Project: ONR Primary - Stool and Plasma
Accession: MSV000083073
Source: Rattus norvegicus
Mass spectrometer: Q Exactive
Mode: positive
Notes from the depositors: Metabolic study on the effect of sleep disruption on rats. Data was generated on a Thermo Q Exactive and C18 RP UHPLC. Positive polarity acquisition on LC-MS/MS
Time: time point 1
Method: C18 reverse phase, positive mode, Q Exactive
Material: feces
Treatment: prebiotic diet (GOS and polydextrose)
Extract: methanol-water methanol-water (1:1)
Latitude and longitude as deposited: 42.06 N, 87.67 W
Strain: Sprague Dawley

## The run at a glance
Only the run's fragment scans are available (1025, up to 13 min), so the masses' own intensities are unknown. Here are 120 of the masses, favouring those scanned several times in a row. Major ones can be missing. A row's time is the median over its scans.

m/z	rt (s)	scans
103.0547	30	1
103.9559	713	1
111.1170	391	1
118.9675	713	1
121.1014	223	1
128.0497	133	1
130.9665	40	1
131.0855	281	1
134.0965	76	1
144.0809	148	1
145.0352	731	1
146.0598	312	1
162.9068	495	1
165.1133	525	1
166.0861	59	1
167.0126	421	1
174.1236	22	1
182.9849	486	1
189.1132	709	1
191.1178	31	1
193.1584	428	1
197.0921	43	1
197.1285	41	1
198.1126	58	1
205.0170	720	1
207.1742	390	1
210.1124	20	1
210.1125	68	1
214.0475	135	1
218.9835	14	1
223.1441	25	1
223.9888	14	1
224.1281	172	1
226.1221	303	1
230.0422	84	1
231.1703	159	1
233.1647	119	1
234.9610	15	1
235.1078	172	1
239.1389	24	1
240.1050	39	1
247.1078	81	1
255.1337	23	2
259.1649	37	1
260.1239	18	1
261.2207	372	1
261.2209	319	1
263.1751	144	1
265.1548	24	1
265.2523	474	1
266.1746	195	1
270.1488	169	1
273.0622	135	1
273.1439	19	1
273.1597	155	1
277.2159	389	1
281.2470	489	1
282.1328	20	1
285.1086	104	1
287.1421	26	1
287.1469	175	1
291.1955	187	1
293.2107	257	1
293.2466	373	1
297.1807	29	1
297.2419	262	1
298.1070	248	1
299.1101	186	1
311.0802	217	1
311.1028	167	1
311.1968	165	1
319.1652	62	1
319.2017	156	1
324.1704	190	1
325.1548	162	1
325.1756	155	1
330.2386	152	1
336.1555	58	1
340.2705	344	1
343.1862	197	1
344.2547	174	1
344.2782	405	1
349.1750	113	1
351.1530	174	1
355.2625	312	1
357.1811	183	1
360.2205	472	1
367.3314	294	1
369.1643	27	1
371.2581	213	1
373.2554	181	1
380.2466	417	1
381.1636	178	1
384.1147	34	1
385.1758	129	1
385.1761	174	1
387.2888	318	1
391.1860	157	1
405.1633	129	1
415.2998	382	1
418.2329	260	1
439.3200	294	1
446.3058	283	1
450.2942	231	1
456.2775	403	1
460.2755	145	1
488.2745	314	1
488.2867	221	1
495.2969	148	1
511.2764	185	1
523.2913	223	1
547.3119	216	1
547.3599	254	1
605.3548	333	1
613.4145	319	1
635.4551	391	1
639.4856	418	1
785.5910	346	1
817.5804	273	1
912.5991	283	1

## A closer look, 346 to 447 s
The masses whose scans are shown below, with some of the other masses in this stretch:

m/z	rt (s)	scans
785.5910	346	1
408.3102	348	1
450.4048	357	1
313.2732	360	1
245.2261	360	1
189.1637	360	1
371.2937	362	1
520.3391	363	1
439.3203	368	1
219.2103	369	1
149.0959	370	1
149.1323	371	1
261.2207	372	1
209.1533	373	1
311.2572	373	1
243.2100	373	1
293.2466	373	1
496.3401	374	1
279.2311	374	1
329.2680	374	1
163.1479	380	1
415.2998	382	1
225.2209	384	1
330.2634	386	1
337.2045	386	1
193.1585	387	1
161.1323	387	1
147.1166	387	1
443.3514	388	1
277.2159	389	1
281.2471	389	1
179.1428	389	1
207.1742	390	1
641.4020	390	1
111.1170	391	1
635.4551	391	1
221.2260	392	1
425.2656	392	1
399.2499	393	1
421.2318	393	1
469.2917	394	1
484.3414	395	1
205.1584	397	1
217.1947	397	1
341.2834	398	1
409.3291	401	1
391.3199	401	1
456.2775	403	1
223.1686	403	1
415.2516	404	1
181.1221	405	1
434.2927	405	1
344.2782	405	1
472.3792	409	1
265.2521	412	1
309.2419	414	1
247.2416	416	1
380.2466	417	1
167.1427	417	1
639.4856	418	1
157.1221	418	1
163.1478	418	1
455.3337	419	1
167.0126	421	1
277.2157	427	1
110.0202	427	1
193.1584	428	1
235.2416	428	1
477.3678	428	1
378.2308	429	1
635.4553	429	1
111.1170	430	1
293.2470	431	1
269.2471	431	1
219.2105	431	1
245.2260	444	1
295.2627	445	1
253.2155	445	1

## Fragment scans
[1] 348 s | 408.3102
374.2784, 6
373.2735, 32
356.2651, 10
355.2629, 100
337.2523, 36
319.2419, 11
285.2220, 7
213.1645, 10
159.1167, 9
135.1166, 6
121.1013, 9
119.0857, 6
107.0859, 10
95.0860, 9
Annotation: Composition C24H42NO4+; not identified further. Estimated probability 1.00. Likely class: Steroids and steroid derivatives.
Fragment ions: 95.0860 C7H11+; 107.0859 C8H11+; 119.0857 C9H11+; 121.1013 C9H13+; 135.1166 C10H15+; 159.1167 C12H15+; 213.1645 C16H21+; 319.2419 C24H31+; 337.2523 C24H33O+; 355.2629 C24H35O2+ loss of 2 H2O + NH3; 373.2735 C24H37O3+ loss of H2O + NH3

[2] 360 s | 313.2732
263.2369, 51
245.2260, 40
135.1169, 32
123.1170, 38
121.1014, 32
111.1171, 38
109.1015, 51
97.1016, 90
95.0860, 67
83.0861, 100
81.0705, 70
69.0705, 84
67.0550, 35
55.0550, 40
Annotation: Composition C19H37O3+; not identified further. Estimated probability 1.00. Likely class: Fatty Acyls.
Fragment ions: 55.0550 C4H7+; 67.0550 C5H7+; 69.0705 C5H9+; 81.0705 C6H9+; 83.0861 C6H11+; 95.0860 C7H11+; 97.1016 C7H13+; 109.1015 C8H13+; 111.1171 C8H15+; 121.1014 C9H13+; 123.1170 C9H15+ loss of C10H22O3; 135.1169 C10H15+; 245.2260 C18H29+; 263.2369 C18H31O+

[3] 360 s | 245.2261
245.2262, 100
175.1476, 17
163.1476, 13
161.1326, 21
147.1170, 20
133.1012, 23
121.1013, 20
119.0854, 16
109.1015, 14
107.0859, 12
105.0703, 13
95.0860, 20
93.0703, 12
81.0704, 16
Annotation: Composition C18H29+; not identified further. Estimated probability 1.00.
Fragment ions: 81.0704 C6H9+ loss of C12H20; 93.0703 C7H9+ loss of C11H20; 95.0860 C7H11+ loss of C11H18; 105.0703 C8H9+ loss of C10H20; 107.0859 C8H11+ loss of C10H18; 109.1015 C8H13+ loss of C10H16; 119.0854 C9H11+ loss of C9H18; 121.1013 C9H13+ loss of C9H16; 133.1012 C10H13+ loss of C8H16; 147.1170 C11H15+ loss of C7H14; 161.1326 C12H17+ loss of C6H12; 163.1476 C12H19+ loss of C6H10; 175.1476 C13H19+ loss of C5H10; 245.2262 C18H29+ precursor

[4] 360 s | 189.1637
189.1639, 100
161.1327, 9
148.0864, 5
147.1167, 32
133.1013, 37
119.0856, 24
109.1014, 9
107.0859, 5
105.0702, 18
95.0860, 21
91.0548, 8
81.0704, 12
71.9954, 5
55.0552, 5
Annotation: Composition C14H21+; not identified further. Estimated probability 1.00.
Fragment ions: 55.0552 C4H7+ loss of C10H14; 81.0704 C6H9+ loss of C8H12; 91.0548 C7H7+ loss of C7H14; 95.0860 C7H11+ loss of C7H10; 105.0702 C8H9+ loss of C6H12; 107.0859 C8H11+ loss of C6H10; 109.1014 C8H13+ loss of C6H8; 119.0856 C9H11+ loss of C5H10; 133.1013 C10H13+ loss of C4H8; 147.1167 C11H15+ loss of C3H6; 161.1327 C12H17+ loss of C2H4; 189.1639 C14H21+ precursor

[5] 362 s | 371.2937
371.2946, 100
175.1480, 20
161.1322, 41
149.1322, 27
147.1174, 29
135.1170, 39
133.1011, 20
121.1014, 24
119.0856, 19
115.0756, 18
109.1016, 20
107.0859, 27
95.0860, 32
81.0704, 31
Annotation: Composition C25H39O2+; not identified further. Estimated probability 1.00. Likely class: Steroids and steroid derivatives.
Fragment ions: 81.0704 C6H9+; 95.0860 C7H11+; 107.0859 C8H11+; 109.1016 C8H13+; 115.0756 C6H11O2+; 119.0856 C9H11+; 121.1014 C9H13+; 133.1011 C10H13+; 135.1170 C10H15+; 147.1174 C11H15+; 149.1322 C11H17+; 161.1322 C12H17+; 175.1480 C13H19+ loss of C12H20O2; 371.2946 C25H39O2+ precursor

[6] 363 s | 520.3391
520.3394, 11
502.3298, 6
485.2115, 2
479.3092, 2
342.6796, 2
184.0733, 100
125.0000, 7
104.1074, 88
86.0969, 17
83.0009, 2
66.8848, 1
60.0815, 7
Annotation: lysophosphatidylcholine; LPC 18:2; C26H50NO7P; [M+H]+. Double-bond position and branching are not determined.
Fragment ions: 60.0815 C3H10N+; 86.0969 C5H12N+; 104.1074 C5H14NO+; 125.0000 C2H6O4P+; 184.0733 C5H15NO4P+; 502.3298 C26H49NO6P+ loss of H2O; 520.3394 C26H51NO7P+ precursor

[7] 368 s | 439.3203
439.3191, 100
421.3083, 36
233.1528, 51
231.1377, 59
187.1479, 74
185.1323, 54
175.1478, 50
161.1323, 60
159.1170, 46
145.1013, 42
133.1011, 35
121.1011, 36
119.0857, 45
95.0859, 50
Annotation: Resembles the [M+H]+ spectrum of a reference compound (CC(=CCCC(C)C1CCC2(C)C3=CCC4C(C)(C)C(=O)CCC4(C)C3CCC12C)C(=O)O, m/z 455.3520); the precursor differs by -CH4. Formula C29H42O3, [M+H]+. The scaffold is a hypothesis.
Fragment ions: 95.0859 C7H11+; 119.0857 C9H11+; 121.1011 C9H13+; 133.1011 C10H13+; 145.1013 C11H13+; 159.1170 C12H15+; 161.1323 C12H17+; 175.1478 C13H19+; 185.1323 C14H17+; 187.1479 C14H19+; 231.1377 C15H19O2+; 439.3191 C29H43O3+ precursor

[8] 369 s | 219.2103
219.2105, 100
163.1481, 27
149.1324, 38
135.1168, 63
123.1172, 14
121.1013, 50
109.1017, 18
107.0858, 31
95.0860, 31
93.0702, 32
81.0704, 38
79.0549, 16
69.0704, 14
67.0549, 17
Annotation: Composition C16H27+; not identified further. Estimated probability 0.99.
Fragment ions: 67.0549 C5H7+ loss of C11H20; 69.0704 C5H9+ loss of C11H18; 79.0549 C6H7+ loss of C10H20; 81.0704 C6H9+ loss of C10H18; 93.0702 C7H9+ loss of C9H18; 95.0860 C7H11+ loss of C9H16; 107.0858 C8H11+ loss of C8H16; 109.1017 C8H13+ loss of C8H14; 121.1013 C9H13+ loss of C7H14; 123.1172 C9H15+ loss of C7H12; 135.1168 C10H15+ loss of C6H12; 149.1324 C11H17+ loss of C5H10; 163.1481 C12H19+ loss of C4H8; 219.2105 C16H27+ precursor

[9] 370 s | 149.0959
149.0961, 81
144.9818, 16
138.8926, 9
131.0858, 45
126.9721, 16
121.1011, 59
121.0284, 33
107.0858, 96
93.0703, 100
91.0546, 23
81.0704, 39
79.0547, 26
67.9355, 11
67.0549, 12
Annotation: Composition C10H13O+; not identified further. Estimated probability 1.00.
Fragment ions: 67.0549 C5H7+ loss of C5H6O; 79.0547 C6H7+ loss of C4H6O; 81.0704 C6H9+ loss of C4H4O; 91.0546 C7H7+ loss of C3H6O; 93.0703 C7H9+ loss of C3H4O; 107.0858 C8H11+ loss of C2H2O; 121.1011 C9H13+ loss of CO; 131.0858 C10H11+ loss of H2O; 149.0961 C10H13O+ precursor

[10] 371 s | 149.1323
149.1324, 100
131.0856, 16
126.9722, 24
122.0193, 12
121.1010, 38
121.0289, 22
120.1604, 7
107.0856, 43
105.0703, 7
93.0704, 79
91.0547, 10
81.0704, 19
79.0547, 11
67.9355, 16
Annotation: Composition C11H17+; not identified further. Estimated probability 1.00.
Fragment ions: 79.0547 C6H7+ loss of C5H10; 81.0704 C6H9+ loss of C5H8; 91.0547 C7H7+ loss of C4H10; 93.0704 C7H9+ loss of C4H8; 105.0703 C8H9+ loss of C3H8; 107.0856 C8H11+ loss of C3H6; 121.1010 C9H13+ loss of C2H4; 149.1324 C11H17+ precursor

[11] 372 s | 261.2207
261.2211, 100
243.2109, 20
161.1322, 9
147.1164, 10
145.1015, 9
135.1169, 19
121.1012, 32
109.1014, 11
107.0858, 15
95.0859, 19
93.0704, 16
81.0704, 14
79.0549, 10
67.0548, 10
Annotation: Composition C18H29O+; not identified further. Estimated probability 1.00. Likely class: Fatty Acyls.
Fragment ions: 67.0548 C5H7+ loss of C13H22O; 79.0549 C6H7+ loss of C12H22O; 81.0704 C6H9+ loss of C12H20O; 93.0704 C7H9+ loss of C11H20O; 95.0859 C7H11+ loss of C11H18O; 107.0858 C8H11+ loss of C10H18O; 109.1014 C8H13+ loss of C10H16O; 121.1012 C9H13+ loss of C9H16O; 135.1169 C10H15+ loss of C8H14O; 145.1015 C11H13+ loss of C7H16O; 147.1164 C11H15+ loss of C7H14O; 161.1322 C12H17+ loss of C6H12O; 243.2109 C18H27+ loss of H2O; 261.2211 C18H29O+ precursor

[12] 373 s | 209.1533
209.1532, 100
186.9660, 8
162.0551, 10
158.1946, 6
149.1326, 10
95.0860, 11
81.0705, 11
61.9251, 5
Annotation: Composition C13H21O2+; not identified further. Estimated probability 0.97.
Fragment ions: 81.0705 C6H9+ loss of C7H12O2; 95.0860 C7H11+ loss of C6H10O2; 149.1326 C11H17+ loss of C2H4O2; 209.1532 C13H21O2+ precursor
Chance of each structure for C13H20O2 [M+H]+: 3-(4-methylcyclohex-3-en-1-yl)but-3-enyl acetate, C=C(CCOC(C)=O)C1CC=C(C)CC1 0.09; (4-methyl-4-tricyclo[5.2.1.02,6]decanyl) acetate, CC(=O)OC1(C)CC2C3CCC(C3)C2C1 0.03; none of these 0.88

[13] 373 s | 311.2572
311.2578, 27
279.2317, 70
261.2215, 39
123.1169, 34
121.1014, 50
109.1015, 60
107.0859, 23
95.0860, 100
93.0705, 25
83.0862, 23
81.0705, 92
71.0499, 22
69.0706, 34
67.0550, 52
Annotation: Composition C19H35O3+; not identified further. Estimated probability 1.00.
Fragment ions: 67.0550 C5H7+; 69.0706 C5H9+; 71.0499 C4H7O+; 81.0705 C6H9+; 83.0862 C6H11+; 93.0705 C7H9+; 95.0860 C7H11+; 107.0859 C8H11+; 109.1015 C8H13+; 121.1014 C9H13+ loss of C10H22O3; 123.1169 C9H15+ loss of C10H20O3; 261.2215 C18H29O+; 279.2317 C18H31O2+ loss of CH4O; 311.2578 C19H35O3+ precursor

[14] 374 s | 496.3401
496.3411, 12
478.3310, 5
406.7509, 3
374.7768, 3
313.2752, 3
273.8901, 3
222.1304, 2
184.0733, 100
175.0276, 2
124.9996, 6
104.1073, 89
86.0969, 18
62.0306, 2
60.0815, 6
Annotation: lysophosphatidylcholine; LPC 16:0; C24H50NO7P; [M+H]+.
Fragment ions: 60.0815 C3H10N+; 86.0969 C5H12N+; 104.1073 C5H14NO+; 124.9996 C2H6O4P+; 184.0733 C5H15NO4P+; 478.3310 C24H49NO6P+ loss of H2O; 496.3411 C24H51NO7P+ precursor

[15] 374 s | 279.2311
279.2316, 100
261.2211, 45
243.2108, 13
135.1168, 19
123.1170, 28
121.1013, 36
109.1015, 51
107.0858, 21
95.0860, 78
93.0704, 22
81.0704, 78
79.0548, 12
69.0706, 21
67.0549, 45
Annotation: Composition C18H31O2+; not identified further. Estimated probability 1.00. Likely class: Fatty Acyls.
Fragment ions: 67.0549 C5H7+; 69.0706 C5H9+; 79.0548 C6H7+; 81.0704 C6H9+ loss of C12H22O2; 93.0704 C7H9+ loss of C11H22O2; 95.0860 C7H11+ loss of C11H20O2; 107.0858 C8H11+ loss of C10H20O2; 109.1015 C8H13+ loss of C10H18O2; 121.1013 C9H13+ loss of C9H18O2; 123.1170 C9H15+ loss of C9H16O2; 135.1168 C10H15+ loss of C8H16O2; 243.2108 C18H27+ loss of 2 H2O; 261.2211 C18H29O+ loss of H2O; 279.2316 C18H31O2+ precursor

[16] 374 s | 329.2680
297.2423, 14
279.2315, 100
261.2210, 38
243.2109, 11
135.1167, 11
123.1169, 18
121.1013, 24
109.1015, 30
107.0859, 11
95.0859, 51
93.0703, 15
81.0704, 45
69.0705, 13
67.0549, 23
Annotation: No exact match. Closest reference: FA 18:1;O methyl ester ([M+H-H2O]+ 295.2632), shifted by +34.0055 (+H2O2). Ion formula C19H37O4+. Treat the relationship as a lead only.
Fragment ions: 67.0549 C5H7+; 69.0705 C5H9+; 81.0704 C6H9+; 93.0703 C7H9+; 95.0859 C7H11+; 107.0859 C8H11+; 109.1015 C8H13+; 121.1013 C9H13+; 123.1169 C9H15+; 135.1167 C10H15+; 279.2315 C18H31O2+; 297.2423 C18H33O3+ loss of CH4O

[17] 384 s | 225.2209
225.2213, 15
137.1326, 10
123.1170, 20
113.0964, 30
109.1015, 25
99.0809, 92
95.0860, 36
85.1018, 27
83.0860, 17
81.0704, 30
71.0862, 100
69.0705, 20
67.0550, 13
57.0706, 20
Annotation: Composition C15H29O+; not identified further. Estimated probability 1.00.
Fragment ions: 57.0706 C4H9+ loss of C11H20O; 67.0550 C5H7+ loss of C10H22O; 69.0705 C5H9+ loss of C10H20O; 71.0862 C5H11+ loss of C10H18O; 81.0704 C6H9+ loss of C9H20O; 83.0860 C6H11+ loss of C9H18O; 85.1018 C6H13+ loss of C9H16O; 95.0860 C7H11+ loss of C8H18O; 99.0809 C6H11O+ loss of C9H18; 109.1015 C8H13+ loss of C7H16O; 113.0964 C7H13O+ loss of C8H16; 123.1170 C9H15+ loss of C6H14O; 137.1326 C10H17+ loss of C5H12O; 225.2213 C15H29O+ precursor

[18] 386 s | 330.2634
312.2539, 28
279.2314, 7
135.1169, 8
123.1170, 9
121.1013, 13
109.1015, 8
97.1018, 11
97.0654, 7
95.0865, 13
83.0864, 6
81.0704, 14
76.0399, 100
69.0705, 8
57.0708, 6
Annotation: C18H35NO4, seen as [M+H]+. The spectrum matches 3-hydroxyhexadecanoyl glycine, CCCCCCCCCCCCCC(O)CC(=O)NCC(=O)O (MSI level 2). Chain, branch and double-bond positions are not determined. Class: Carboxylic acids and derivatives.
Fragment ions: 57.0708 C4H9+; 69.0705 C5H9+; 76.0399 C2H6NO2+; 81.0704 C6H9+; 83.0864 C6H11+; 95.0865 C7H11+; 97.0654 C6H9O+; 97.1018 C7H13+; 109.1015 C8H13+; 121.1013 C9H13+; 123.1170 C9H15+; 135.1169 C10H15+; 312.2539 C18H34NO3+ loss of H2O

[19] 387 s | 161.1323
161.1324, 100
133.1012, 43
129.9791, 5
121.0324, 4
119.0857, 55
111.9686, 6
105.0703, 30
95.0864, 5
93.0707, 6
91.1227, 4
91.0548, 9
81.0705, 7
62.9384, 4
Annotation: Composition C12H17+; not identified further. Estimated probability 1.00.
Fragment ions: 81.0705 C6H9+ loss of C6H8; 91.0548 C7H7+ loss of C5H10; 93.0707 C7H9+ loss of C5H8; 95.0864 C7H11+ loss of C5H6; 105.0703 C8H9+ loss of C4H8; 119.0857 C9H11+ loss of C3H6; 133.1012 C10H13+ loss of C2H4; 161.1324 C12H17+ precursor

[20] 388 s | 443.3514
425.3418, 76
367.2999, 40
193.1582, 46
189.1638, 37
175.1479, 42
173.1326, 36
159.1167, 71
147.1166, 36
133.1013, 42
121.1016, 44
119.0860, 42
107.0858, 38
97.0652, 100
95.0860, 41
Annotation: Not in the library, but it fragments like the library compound (C=C(C)C1CCC2(C(=O)O)CCC3(C)C(CCC4C5(C)CCC(=O)C(C)(C)C5C(O)CC43C)C12) offset by -27.9949 = -CO. Ion C29H47O3+, neutral C29H46O3. The formula is firmer than the structure.
Fragment ions: 95.0860 C7H11+; 107.0858 C8H11+; 119.0860 C9H11+; 121.1016 C9H13+; 133.1013 C10H13+; 147.1166 C11H15+; 159.1167 C12H15+; 173.1326 C13H17+; 175.1479 C13H19+; 189.1638 C14H21+; 193.1582 C13H21O+; 425.3418 C29H45O2+ loss of H2O

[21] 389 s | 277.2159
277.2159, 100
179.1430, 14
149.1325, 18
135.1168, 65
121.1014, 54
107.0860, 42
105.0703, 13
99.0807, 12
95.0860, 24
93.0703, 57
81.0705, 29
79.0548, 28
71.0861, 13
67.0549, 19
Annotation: Composition C18H29O2+; not identified further. Estimated probability 1.00.
Fragment ions: 67.0549 C5H7+; 71.0861 C5H11+; 79.0548 C6H7+ loss of C12H22O2; 81.0705 C6H9+ loss of C12H20O2; 93.0703 C7H9+ loss of C11H20O2; 95.0860 C7H11+ loss of C11H18O2; 99.0807 C6H11O+ loss of C12H18O; 105.0703 C8H9+ loss of C10H20O2; 107.0860 C8H11+ loss of C10H18O2; 121.1014 C9H13+ loss of C9H16O2; 135.1168 C10H15+ loss of C8H14O2; 149.1325 C11H17+ loss of C7H12O2; 179.1430 C12H19O+ loss of C6H10O; 277.2159 C18H29O2+ precursor

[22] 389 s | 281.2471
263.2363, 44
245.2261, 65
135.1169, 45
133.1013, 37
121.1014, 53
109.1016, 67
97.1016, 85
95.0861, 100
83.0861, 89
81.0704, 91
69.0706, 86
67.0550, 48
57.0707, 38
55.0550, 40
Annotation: Composition C18H33O2+; not identified further. Estimated probability 1.00. Likely class: Fatty Acyls.
Fragment ions: 55.0550 C4H7+; 57.0707 C4H9+; 67.0550 C5H7+; 69.0706 C5H9+; 81.0704 C6H9+; 83.0861 C6H11+ loss of C12H22O2; 95.0861 C7H11+ loss of C11H22O2; 97.1016 C7H13+ loss of C11H20O2; 109.1016 C8H13+ loss of C10H20O2; 121.1014 C9H13+ loss of C9H20O2; 133.1013 C10H13+; 135.1169 C10H15+ loss of C8H18O2; 245.2261 C18H29+ loss of 2 H2O

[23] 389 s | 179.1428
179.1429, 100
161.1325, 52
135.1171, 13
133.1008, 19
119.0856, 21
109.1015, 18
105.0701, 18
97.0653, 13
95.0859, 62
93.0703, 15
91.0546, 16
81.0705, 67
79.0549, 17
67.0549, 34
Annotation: Composition C12H19O+; not identified further. Estimated probability 1.00.
Fragment ions: 67.0549 C5H7+ loss of C7H12O; 79.0549 C6H7+ loss of C6H12O; 81.0705 C6H9+ loss of C6H10O; 91.0546 C7H7+ loss of C5H12O; 93.0703 C7H9+ loss of C5H10O; 95.0859 C7H11+ loss of C5H8O; 97.0653 C6H9O+ loss of C6H10; 105.0701 C8H9+ loss of C4H10O; 109.1015 C8H13+ loss of C4H6O; 119.0856 C9H11+ loss of C3H8O; 133.1008 C10H13+ loss of C2H6O; 135.1171 C10H15+ loss of C2H4O; 161.1325 C12H17+ loss of H2O; 179.1429 C12H19O+ precursor

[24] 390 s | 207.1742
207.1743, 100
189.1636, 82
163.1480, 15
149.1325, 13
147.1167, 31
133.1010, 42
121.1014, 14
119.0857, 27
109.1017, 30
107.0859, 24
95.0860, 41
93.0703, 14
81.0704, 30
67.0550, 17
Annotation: Composition C14H23O+; not identified further. Estimated probability 1.00.
Fragment ions: 67.0550 C5H7+ loss of C9H16O; 81.0704 C6H9+ loss of C8H14O; 93.0703 C7H9+ loss of C7H14O; 95.0860 C7H11+ loss of C7H12O; 107.0859 C8H11+ loss of C6H12O; 109.1017 C8H13+ loss of C6H10O; 119.0857 C9H11+ loss of C5H12O; 121.1014 C9H13+ loss of C5H10O; 133.1010 C10H13+ loss of C4H10O; 147.1167 C11H15+ loss of C3H8O; 149.1325 C11H17+ loss of C3H6O; 163.1480 C12H19+ loss of C2H4O; 189.1636 C14H21+ loss of H2O; 207.1743 C14H23O+ precursor

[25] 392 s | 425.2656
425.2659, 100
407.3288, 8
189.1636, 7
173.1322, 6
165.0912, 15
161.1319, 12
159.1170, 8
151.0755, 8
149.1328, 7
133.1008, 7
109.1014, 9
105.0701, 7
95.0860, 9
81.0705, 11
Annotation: Likely formula C25H38O4 ([M+Na]+, ion C25H38NaO4+). Estimated probability 0.80. Likely class: Steroids and steroid derivatives. Another ion of the same compound would help confirm this.
Fragment ions: 81.0705 C6H9+; 95.0860 C7H11+; 105.0701 C8H9+; 109.1014 C8H13+; 133.1008 C10H13+; 149.1328 C11H17+; 151.0755 C9H11O2+; 159.1170 C12H15+; 161.1319 C12H17+; 165.0912 C10H13O2+; 173.1322 C13H17+; 189.1636 C14H21+; 425.2659 C25H38NaO4+ precursor

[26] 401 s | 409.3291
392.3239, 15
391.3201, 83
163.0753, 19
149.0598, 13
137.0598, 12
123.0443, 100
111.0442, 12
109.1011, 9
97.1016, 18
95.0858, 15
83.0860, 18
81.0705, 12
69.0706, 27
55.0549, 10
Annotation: Likely formula C25H44O4 ([M+H]+, ion C25H45O4+). Estimated probability 0.98. Likely class: Fatty Acyls.
Fragment ions: 55.0549 C4H7+; 69.0706 C5H9+; 81.0705 C6H9+; 83.0860 C6H11+; 95.0858 C7H11+; 97.1016 C7H13+; 109.1011 C8H13+; 111.0442 C6H7O2+; 123.0443 C7H7O2+; 137.0598 C8H9O2+; 149.0598 C9H9O2+; 163.0753 C10H11O2+; 391.3201 C25H43O3+ loss of H2O

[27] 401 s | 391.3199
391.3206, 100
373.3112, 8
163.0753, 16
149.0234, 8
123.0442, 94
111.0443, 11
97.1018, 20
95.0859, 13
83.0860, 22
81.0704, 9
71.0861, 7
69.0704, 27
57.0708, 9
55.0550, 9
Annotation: Appears at about the same time as scan 26, and together they fit one molecule, C25H44O4, as [M+H]+ there and [M+H-H2O]+ here. That would make the ion C25H43O3+.
Fragment ions: 55.0550 C4H7+; 57.0708 C4H9+; 69.0704 C5H9+; 71.0861 C5H11+; 81.0704 C6H9+; 83.0860 C6H11+; 95.0859 C7H11+; 97.1018 C7H13+; 111.0443 C6H7O2+; 123.0442 C7H7O2+; 163.0753 C10H11O2+; 373.3112 C25H41O2+ loss of H2O; 391.3206 C25H43O3+ precursor

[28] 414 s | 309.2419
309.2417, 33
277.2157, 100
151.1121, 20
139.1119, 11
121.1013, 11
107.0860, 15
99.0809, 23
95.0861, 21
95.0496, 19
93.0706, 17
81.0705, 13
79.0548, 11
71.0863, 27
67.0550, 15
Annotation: Composition C19H33O3+; not identified further. Estimated probability 1.00.
Fragment ions: 67.0550 C5H7+; 71.0863 C5H11+; 79.0548 C6H7+; 81.0705 C6H9+; 93.0706 C7H9+; 95.0496 C6H7O+; 95.0861 C7H11+; 99.0809 C6H11O+; 107.0860 C8H11+; 121.1013 C9H13+ loss of C10H20O3; 139.1119 C9H15O+ loss of C10H18O2; 151.1121 C10H15O+ loss of C9H18O2; 277.2157 C18H29O2+ loss of CH4O; 309.2417 C19H33O3+ precursor

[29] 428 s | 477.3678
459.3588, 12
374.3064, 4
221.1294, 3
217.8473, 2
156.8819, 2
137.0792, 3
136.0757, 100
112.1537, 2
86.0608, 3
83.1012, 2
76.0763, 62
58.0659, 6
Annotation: Likely formula C28H48N2O4 ([M+H]+, ion C28H49N2O4+). Estimated probability 0.99. Likely class: Carboxylic acids and derivatives.
Fragment ions: 58.0659 C3H8N+; 76.0763 C3H10NO+; 136.0757 C8H10NO+; 459.3588 C28H47N2O3+ loss of H2O

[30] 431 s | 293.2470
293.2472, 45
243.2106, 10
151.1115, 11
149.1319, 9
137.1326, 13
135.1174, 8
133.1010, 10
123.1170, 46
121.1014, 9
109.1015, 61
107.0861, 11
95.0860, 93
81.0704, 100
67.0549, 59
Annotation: Composition C19H33O2+; not identified further. Estimated probability 1.00. Likely class: Fatty Acyls.
Fragment ions: 67.0549 C5H7+; 81.0704 C6H9+; 95.0860 C7H11+ loss of C12H22O2; 107.0861 C8H11+ loss of C11H22O2; 109.1015 C8H13+ loss of C11H20O2; 121.1014 C9H13+ loss of C10H20O2; 123.1170 C9H15+ loss of C10H18O2; 133.1010 C10H13+ loss of C9H20O2; 135.1174 C10H15+ loss of C9H18O2; 137.1326 C10H17+ loss of C9H16O2; 149.1319 C11H17+ loss of C8H16O2; 151.1115 C10H15O+ loss of C9H18O; 243.2106 C18H27+; 293.2472 C19H33O2+ precursor

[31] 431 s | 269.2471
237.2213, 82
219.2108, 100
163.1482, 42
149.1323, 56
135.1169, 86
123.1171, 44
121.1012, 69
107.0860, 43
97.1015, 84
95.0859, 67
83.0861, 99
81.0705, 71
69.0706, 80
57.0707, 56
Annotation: Composition C17H33O2+; not identified further. Estimated probability 1.00. Likely class: Fatty Acyls.
Fragment ions: 57.0707 C4H9+; 69.0706 C5H9+; 81.0705 C6H9+ loss of C11H24O2; 83.0861 C6H11+ loss of C11H22O2; 95.0859 C7H11+ loss of C10H22O2; 97.1015 C7H13+ loss of C10H20O2; 107.0860 C8H11+; 121.1012 C9H13+; 123.1171 C9H15+ loss of C8H18O2; 135.1169 C10H15+; 219.2108 C16H27+; 237.2213 C16H29O+ loss of CH4O
Chance of each structure for C17H34O3 [M+H-H2O]+: methyl 7-hydroxyhexadecanoate, CCCCCCCCCC(O)CCCCCC(=O)OC 0.07; methyl 10-hydroxyhexadecanoate, CCCCCCC(O)CCCCCCCCC(=O)OC 0.07; methyl 8-hydroxyhexadecanoate, CCCCCCCCC(O)CCCCCCC(=O)OC 0.06; methyl 6-hydroxyhexadecanoate, CCCCCCCCCCC(O)CCCCC(=O)OC 0.05; methyl 9-hydroxyhexadecanoate, CCCCCCCC(O)CCCCCCCC(=O)OC 0.03; none of these 0.72

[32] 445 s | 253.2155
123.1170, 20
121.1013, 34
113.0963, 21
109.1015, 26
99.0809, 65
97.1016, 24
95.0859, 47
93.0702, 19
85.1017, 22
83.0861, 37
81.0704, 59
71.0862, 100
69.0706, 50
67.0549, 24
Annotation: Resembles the [M+H-H2O]+ spectrum of FA 18:2;O (m/z 279.2319); the precursor differs by -C2H2. Ion formula C16H29O2+. The scaffold is a hypothesis.
Fragment ions: 67.0549 C5H7+ loss of C11H22O2; 69.0706 C5H9+ loss of C11H20O2; 71.0862 C5H11+ loss of C11H18O2; 81.0704 C6H9+ loss of C10H20O2; 83.0861 C6H11+ loss of C10H18O2; 85.1017 C6H13+ loss of C10H16O2; 93.0702 C7H9+ loss of C9H20O2; 95.0859 C7H11+ loss of C9H18O2; 97.1016 C7H13+ loss of C9H16O2; 99.0809 C6H11O+ loss of C10H18O; 109.1015 C8H13+ loss of C8H16O2; 113.0963 C7H13O+ loss of C9H16O; 121.1013 C9H13+ loss of C7H16O2; 123.1170 C9H15+ loss of C7H14O2

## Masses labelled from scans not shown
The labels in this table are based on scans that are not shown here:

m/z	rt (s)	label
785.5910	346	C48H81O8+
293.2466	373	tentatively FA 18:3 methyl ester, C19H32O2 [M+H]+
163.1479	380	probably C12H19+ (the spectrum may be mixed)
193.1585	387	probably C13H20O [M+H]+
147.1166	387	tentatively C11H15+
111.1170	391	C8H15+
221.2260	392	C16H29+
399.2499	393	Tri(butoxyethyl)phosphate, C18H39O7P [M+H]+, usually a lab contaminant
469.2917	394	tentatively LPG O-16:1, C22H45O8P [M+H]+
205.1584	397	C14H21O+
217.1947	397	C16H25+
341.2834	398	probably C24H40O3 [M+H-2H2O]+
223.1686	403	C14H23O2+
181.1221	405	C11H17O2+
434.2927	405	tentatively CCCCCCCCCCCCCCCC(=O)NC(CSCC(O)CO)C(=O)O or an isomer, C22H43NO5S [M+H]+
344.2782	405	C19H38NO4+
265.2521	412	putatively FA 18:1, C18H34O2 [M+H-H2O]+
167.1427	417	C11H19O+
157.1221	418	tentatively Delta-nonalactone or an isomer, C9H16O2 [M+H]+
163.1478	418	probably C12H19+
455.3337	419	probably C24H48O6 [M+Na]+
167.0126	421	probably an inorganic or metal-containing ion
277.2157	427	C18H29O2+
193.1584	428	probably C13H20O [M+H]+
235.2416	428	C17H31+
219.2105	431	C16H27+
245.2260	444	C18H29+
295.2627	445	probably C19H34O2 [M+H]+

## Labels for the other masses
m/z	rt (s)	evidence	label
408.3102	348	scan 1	C24H42NO4+
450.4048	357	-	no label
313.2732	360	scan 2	C19H37O3+
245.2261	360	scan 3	C18H29+
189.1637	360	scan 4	C14H21+
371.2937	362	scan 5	C25H39O2+
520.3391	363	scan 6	LPC 18:2, C26H50NO7P [M+H]+
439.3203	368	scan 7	probably C29H42O3 [M+H]+
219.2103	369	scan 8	C16H27+
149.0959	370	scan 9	C10H13O+
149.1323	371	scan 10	C11H17+
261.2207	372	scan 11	C18H29O+
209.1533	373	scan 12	C13H21O2+
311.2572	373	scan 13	C19H35O3+
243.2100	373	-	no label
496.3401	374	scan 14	LPC 16:0, C24H50NO7P [M+H]+
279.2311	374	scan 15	C18H31O2+
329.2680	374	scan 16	C19H37O4+
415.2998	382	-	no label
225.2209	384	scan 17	C15H29O+
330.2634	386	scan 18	putatively 3-hydroxyhexadecanoyl glycine or an isomer, C18H35NO4 [M+H]+
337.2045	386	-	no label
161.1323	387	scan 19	C12H17+
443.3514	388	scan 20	C29H47O3+
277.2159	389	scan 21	C18H29O2+
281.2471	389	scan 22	C18H33O2+
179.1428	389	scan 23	C12H19O+
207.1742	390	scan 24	C14H23O+
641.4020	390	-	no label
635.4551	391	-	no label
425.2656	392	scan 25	probably C25H38O4 [M+Na]+
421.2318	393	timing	probably [M+Na]+ of the molecule that gives 399.2499 (Tri(butoxyethyl)phosphate), usually a lab contaminant
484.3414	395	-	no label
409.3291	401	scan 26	probably C25H44O4 [M+H]+
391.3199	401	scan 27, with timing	probably [M+H-H2O]+ of the molecule that gives 409.3291 (C25H44O4)
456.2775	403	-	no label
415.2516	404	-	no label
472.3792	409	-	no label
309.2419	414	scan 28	C19H33O3+
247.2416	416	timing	probably [M+H-2H2O]+ of the molecule that gives 265.2521 (putatively FA 18:1)
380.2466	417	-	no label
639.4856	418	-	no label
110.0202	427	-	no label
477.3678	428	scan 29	probably C28H48N2O4 [M+H]+
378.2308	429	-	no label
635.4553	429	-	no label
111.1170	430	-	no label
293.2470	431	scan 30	C19H33O2+
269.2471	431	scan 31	C17H33O2+
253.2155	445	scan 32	C16H29O2+

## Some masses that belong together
- At 393 s, 2 masses probably come from one molecule, Tri(butoxyethyl)phosphate (C18H39O7P), usually a lab contaminant: 399.2499 [M+H]+ and 421.2318 [M+Na]+.
- At 401 s, 2 masses probably come from one molecule, C25H44O4: 409.3291 [M+H]+ and 391.3199 [M+H-H2O]+.
- At 412 s, 2 masses probably come from one molecule, putatively FA 18:1 (C18H34O2): 265.2521 [M+H-H2O]+ and 247.2416 [M+H-2H2O]+.